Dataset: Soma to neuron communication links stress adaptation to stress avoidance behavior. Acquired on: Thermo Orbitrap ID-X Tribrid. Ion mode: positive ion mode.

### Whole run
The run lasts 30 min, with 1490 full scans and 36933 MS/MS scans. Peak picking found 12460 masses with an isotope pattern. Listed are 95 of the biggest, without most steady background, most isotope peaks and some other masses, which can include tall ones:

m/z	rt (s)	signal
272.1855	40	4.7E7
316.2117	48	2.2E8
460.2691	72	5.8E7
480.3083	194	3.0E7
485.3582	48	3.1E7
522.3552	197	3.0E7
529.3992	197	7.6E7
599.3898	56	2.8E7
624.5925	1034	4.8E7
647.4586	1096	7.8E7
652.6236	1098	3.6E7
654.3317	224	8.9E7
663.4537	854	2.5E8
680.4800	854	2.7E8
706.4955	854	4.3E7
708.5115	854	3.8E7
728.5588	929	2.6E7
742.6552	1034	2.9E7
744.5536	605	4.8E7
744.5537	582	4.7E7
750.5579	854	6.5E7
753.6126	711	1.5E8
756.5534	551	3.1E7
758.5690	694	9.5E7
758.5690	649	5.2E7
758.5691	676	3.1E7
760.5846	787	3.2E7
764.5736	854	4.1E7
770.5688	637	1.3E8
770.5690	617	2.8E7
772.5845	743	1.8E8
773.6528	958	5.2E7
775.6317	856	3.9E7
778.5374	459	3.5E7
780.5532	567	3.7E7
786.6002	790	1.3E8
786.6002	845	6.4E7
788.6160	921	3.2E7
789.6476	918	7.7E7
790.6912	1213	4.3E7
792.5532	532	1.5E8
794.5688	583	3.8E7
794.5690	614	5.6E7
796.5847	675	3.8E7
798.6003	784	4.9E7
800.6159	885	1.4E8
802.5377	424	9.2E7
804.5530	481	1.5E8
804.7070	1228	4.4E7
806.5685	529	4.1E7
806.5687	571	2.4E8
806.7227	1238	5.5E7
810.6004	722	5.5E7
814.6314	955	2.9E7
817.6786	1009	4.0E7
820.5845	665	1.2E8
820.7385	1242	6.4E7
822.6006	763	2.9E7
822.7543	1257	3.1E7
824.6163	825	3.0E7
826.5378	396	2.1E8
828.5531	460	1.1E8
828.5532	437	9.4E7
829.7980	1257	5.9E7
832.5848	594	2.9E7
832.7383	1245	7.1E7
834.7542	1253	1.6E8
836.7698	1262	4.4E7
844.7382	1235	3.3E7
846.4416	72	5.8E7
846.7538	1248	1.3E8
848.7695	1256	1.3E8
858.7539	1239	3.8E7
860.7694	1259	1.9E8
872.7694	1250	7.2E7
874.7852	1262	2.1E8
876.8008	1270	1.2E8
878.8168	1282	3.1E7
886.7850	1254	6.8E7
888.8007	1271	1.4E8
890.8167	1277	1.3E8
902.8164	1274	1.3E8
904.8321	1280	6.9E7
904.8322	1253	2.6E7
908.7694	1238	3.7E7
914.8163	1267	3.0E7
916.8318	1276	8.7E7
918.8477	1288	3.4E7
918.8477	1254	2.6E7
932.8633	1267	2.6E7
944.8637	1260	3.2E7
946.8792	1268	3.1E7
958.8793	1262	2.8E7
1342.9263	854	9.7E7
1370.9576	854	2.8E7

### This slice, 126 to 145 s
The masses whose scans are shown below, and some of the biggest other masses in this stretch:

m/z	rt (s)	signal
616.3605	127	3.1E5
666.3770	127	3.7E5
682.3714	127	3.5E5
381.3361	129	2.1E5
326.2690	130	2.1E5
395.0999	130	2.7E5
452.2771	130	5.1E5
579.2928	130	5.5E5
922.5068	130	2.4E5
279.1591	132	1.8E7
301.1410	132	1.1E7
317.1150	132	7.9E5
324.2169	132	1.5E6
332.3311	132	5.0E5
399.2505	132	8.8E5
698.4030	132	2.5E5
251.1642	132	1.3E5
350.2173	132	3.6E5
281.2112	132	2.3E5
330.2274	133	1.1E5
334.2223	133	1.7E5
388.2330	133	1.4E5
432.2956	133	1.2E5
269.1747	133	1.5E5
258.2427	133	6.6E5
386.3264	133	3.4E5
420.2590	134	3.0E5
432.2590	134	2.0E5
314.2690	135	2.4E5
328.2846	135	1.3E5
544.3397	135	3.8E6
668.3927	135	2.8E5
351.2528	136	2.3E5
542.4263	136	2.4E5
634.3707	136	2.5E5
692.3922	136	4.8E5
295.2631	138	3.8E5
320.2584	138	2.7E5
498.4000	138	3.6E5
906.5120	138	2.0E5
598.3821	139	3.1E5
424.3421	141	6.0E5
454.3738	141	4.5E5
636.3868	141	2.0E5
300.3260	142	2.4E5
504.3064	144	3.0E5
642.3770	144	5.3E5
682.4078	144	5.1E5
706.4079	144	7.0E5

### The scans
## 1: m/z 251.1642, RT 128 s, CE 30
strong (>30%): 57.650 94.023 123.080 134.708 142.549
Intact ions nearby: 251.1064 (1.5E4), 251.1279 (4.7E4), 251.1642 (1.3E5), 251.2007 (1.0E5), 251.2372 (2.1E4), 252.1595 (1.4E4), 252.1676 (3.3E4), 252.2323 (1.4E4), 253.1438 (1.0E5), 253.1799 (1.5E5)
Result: Ion formula probably C15H23O3+. A better scan would help confirm this. The spectrum may be mixed.

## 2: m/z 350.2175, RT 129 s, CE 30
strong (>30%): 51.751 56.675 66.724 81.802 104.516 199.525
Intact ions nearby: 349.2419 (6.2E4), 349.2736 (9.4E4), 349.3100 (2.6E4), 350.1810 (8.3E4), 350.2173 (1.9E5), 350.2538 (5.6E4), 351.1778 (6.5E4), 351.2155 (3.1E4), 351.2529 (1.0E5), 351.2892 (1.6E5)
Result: Ion formula C16H32NO7+; adduct and structure open. A better scan would help confirm this. Some main peaks are unassigned, so the spectrum may be mixed. The spectrum may be mixed.

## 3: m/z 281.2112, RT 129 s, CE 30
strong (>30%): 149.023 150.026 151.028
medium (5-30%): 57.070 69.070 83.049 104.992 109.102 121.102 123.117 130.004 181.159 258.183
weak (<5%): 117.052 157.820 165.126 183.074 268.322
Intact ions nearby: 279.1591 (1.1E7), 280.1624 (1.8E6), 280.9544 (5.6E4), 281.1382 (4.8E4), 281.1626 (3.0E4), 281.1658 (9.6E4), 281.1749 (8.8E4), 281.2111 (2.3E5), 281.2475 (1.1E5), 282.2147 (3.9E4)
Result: Ion formula probably C17H29O3+. The call may need more than this one scan. Some main peaks are unassigned, so the spectrum may be mixed. The spectrum may be mixed.

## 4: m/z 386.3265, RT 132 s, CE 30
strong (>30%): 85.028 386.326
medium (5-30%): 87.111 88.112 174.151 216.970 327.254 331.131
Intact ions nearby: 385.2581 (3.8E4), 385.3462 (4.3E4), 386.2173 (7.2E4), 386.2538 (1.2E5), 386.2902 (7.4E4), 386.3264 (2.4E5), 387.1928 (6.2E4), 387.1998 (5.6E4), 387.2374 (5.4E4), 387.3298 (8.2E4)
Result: Ion formula C22H44NO4+; adduct and structure open. A better scan would help confirm this. Estimated probability 0.98. The spectrum may be mixed.
Assigned peaks: m/z 85.028 C4H5O2+ | m/z 88.112 C5H14N+ | m/z 386.326 C22H44NO4+ precursor

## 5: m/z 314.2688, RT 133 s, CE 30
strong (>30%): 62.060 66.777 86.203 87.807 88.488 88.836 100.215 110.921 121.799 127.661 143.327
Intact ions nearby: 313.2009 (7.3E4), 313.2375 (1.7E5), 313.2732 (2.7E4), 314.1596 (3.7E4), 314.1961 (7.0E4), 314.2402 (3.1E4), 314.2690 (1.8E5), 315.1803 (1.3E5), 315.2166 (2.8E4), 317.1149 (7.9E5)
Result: Ion formula C18H36NO3+; adduct and structure open. A better scan would help confirm this. Some main peaks are unassigned, so the spectrum may be mixed. The spectrum may be mixed.

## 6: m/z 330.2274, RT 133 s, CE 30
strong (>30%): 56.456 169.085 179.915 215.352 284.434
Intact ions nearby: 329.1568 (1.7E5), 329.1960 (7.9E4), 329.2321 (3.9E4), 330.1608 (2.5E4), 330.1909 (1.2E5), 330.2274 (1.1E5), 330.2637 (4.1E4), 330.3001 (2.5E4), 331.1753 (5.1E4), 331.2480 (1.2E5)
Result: Ion formula probably C17H32NO5+. A better scan would help confirm this. Some main peaks are unassigned, so the spectrum may be mixed. The spectrum may be mixed.

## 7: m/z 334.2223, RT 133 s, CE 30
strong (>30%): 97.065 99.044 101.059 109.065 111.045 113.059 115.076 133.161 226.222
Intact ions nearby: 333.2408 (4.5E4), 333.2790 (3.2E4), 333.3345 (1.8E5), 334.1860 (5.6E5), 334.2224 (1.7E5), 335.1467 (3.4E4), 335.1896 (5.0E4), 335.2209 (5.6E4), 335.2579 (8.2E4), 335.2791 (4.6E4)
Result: Likely formula C16H28O6 ([M+NH4]+, ion C16H32NO6+). Estimated probability 0.72. The spectrum may be mixed.
Assigned peaks: m/z 97.065 C6H9O+ | m/z 99.044 C5H7O2+ | m/z 101.059 C5H9O2+ | m/z 109.065 C7H9O+ | m/z 111.045 C6H7O2+ | m/z 113.059 C6H9O2+ | m/z 115.076 C6H11O2+

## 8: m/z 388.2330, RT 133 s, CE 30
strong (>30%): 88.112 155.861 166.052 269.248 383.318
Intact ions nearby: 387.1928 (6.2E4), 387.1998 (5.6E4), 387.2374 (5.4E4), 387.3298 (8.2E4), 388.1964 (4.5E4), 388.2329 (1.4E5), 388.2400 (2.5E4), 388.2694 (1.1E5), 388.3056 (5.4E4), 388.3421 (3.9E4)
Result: Ion formula probably C19H34NO7+. This ion alone may not settle the call. Some main peaks are unassigned, so the spectrum may be mixed. The spectrum may be mixed.

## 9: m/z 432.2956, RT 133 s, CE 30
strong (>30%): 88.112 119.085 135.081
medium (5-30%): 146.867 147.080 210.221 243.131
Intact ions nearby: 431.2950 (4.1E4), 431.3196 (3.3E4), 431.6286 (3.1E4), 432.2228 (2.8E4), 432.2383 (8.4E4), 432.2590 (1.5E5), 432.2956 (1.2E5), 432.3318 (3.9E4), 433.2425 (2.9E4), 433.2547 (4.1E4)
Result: Ion formula probably C22H42NO7+. A better scan would help confirm this. Estimated probability 0.71. The spectrum may be mixed.
Assigned peaks: m/z 88.112 C5H14N+ | m/z 119.085 C9H11+ | m/z 135.081 C9H11O+ | m/z 147.080 C10H11O+ | m/z 210.221 C14H28N+

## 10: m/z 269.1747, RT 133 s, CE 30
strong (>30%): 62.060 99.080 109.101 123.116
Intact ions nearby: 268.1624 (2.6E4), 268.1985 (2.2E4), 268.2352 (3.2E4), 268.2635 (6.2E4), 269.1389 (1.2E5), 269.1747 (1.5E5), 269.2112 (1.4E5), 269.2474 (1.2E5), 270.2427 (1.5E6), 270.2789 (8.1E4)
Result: Ion formula probably C15H25O4+. Estimated probability 0.83. The spectrum may be mixed.
Assigned peaks: m/z 99.080 C6H11O+ (loss of C9H14O3) | m/z 109.101 C8H13+ (loss of C7H12O4) | m/z 123.116 C9H15+ (loss of C6H10O4)

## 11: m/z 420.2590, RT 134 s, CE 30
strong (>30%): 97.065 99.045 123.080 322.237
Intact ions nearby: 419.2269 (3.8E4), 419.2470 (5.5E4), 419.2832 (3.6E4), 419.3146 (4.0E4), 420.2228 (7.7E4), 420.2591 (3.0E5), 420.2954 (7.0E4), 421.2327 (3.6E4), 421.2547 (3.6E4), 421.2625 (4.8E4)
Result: Ion formula probably C20H38NO8+. Estimated probability 0.79.
Assigned peaks: m/z 97.065 C6H9O+ | m/z 99.045 C5H7O2+ | m/z 123.080 C8H11O+ | m/z 322.237 C19H32NO3+

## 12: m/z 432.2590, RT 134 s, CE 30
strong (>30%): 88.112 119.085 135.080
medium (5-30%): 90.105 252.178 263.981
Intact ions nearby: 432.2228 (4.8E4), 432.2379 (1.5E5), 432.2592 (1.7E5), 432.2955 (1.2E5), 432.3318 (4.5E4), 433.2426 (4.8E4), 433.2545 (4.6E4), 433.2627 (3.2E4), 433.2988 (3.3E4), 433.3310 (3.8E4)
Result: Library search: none. Tentative formulas, best first: C21H38NO8+, score 0.62. Under C21H38NO8+: fragments: 135.080 C9H11O+, 119.085 C9H11+. The spectrum may be mixed.

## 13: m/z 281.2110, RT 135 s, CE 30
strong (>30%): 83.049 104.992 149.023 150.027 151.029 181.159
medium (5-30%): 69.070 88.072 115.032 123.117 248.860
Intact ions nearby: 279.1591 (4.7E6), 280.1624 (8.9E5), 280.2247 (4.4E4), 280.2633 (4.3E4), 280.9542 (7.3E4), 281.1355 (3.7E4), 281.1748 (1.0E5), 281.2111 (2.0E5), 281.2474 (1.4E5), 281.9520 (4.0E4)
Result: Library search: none. No confident formula. Small ions: 123.117 C9H15+, 83.049 C5H7O+, 69.070 C5H9+. The spectrum may be mixed.

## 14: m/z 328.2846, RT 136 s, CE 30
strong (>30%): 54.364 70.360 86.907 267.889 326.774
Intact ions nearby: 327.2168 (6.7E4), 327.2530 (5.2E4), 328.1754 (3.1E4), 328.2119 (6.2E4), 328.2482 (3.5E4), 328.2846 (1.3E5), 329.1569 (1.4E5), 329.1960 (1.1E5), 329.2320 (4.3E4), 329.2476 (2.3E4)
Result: Ion formula probably C19H38NO3+. This ion alone may not settle the call. Some main peaks are unassigned, so the spectrum may be mixed. The spectrum may be mixed.

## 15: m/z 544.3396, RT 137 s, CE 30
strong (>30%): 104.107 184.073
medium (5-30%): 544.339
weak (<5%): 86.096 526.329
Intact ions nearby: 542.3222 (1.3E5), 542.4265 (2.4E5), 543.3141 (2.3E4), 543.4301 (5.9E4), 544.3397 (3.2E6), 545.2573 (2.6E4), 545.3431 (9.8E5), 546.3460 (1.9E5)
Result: lysophosphatidylcholine; LPC 20:4; C28H50NO7P; [M+H]+.
Assigned peaks: m/z 86.096 C5H12N+ | m/z 104.107 C5H14NO+ | m/z 184.073 C5H15NO4P+ | m/z 526.329 C28H49NO6P+ (loss of H2O) | m/z 544.339 C28H51NO7P+ precursor

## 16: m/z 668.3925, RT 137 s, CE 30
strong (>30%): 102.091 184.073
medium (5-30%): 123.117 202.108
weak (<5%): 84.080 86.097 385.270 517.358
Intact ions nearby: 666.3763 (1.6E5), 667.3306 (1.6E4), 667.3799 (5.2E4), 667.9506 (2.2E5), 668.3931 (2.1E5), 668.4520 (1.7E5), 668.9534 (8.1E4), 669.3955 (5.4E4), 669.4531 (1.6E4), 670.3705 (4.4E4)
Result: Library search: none. No confident formula. Small ions: 123.117 C9H15+, 102.091 C5H12NO+. The spectrum may be mixed.

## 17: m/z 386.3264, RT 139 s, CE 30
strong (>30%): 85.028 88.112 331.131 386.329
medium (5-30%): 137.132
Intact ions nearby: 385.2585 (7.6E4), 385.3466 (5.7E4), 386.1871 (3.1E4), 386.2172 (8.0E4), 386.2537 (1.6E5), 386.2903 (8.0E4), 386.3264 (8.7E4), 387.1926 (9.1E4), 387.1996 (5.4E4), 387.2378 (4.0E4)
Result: Ion formula C22H44NO4+; adduct and structure open. Estimated probability 0.98. Class: Fatty Acyls. A better scan would help confirm this. The spectrum may be mixed.
Assigned peaks: m/z 85.028 C4H5O2+ | m/z 88.112 C5H14N+ | m/z 137.132 C10H17+ | m/z 386.329 C22H44NO4+ precursor

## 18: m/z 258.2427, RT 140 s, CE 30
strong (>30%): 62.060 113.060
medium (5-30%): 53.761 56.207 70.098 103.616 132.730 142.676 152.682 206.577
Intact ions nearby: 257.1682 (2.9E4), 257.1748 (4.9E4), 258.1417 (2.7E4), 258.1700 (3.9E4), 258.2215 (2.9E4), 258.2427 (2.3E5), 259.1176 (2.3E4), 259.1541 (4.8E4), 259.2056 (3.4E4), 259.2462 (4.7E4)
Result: Ion formula C15H32NO2+; adduct and structure open. Some main peaks are unassigned, so the spectrum may be mixed.

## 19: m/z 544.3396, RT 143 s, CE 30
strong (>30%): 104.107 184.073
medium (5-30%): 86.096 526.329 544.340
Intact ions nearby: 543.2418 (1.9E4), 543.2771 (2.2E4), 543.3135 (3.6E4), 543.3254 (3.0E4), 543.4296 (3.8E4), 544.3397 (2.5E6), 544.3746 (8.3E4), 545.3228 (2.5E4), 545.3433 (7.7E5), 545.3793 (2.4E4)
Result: LPC 20:4, C28H50NO7P, [M+H]+; lysophosphatidylcholine by its class-specific fragments. Double-bond position and branching are not determined.
Assigned peaks: m/z 86.096 C5H12N+ | m/z 104.107 C5H14NO+ | m/z 184.073 C5H15NO4P+ | m/z 526.329 C28H49NO6P+ (loss of H2O) | m/z 544.340 C28H51NO7P+ precursor

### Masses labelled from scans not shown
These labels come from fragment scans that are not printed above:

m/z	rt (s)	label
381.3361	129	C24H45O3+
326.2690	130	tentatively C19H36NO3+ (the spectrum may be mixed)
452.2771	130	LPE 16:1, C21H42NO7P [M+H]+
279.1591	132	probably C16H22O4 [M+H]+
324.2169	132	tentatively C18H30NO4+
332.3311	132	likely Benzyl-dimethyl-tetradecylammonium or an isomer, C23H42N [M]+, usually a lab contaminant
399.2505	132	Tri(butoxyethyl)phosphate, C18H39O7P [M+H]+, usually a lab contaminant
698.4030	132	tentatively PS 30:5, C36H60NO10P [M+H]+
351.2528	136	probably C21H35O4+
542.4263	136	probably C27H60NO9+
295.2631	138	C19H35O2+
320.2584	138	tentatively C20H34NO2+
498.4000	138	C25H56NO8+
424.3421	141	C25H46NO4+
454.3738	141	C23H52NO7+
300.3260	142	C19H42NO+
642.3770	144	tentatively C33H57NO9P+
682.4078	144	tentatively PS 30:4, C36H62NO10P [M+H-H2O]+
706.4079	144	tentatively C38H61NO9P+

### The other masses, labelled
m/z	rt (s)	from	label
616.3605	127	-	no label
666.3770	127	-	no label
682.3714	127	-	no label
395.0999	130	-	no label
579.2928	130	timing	probably [2M+Na]+ of the molecule that gives 279.1591 (C16H22O4)
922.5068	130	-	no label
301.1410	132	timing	probably [M+Na]+ of the molecule that gives 279.1591 (C16H22O4)
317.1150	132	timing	probably [M+K]+ of the molecule that gives 279.1591 (C16H22O4)
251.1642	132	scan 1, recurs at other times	tentatively C15H23O3+ (the spectrum may be mixed) (perhaps background, or a peak's tail)
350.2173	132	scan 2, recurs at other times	probably C16H32NO7+ (the spectrum may be mixed) (perhaps background, or a peak's tail)
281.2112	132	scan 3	tentatively C17H29O3+ (the spectrum may be mixed)
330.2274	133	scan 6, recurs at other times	tentatively C17H32NO5+ (the spectrum may be mixed) (perhaps background, or a peak's tail)
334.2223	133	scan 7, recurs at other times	probably C16H28O6 [M+NH4]+ (the spectrum may be mixed) (perhaps background, or a peak's tail)
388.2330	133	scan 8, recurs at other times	tentatively C19H34NO7+ (the spectrum may be mixed) (perhaps background, or a peak's tail)
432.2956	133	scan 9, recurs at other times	tentatively C22H42NO7+ (the spectrum may be mixed) (perhaps background, or a peak's tail)
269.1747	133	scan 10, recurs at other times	tentatively C15H25O4+ (the spectrum may be mixed) (perhaps background, or a peak's tail)
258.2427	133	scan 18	probably C15H32NO2+ (the spectrum may be mixed)
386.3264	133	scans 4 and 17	probably C22H44NO4+ (the spectrum may be mixed)
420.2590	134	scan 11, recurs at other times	tentatively C20H38NO8+ (perhaps background, or a peak's tail)
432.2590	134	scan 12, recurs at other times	no label (perhaps background, or a peak's tail)
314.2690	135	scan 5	probably C18H36NO3+ (the spectrum may be mixed)
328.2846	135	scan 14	tentatively C19H38NO3+ (the spectrum may be mixed)
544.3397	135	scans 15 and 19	LPC 20:4, C28H50NO7P [M+H]+
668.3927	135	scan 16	no label
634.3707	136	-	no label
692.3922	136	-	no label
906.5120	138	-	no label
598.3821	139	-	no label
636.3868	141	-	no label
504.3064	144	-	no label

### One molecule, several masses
- At 132 s, 4 masses probably come from one molecule, C16H22O4: 279.1591 [M+H]+, 301.1410 [M+Na]+, 317.1150 [M+K]+ and 579.2928 [2M+Na]+.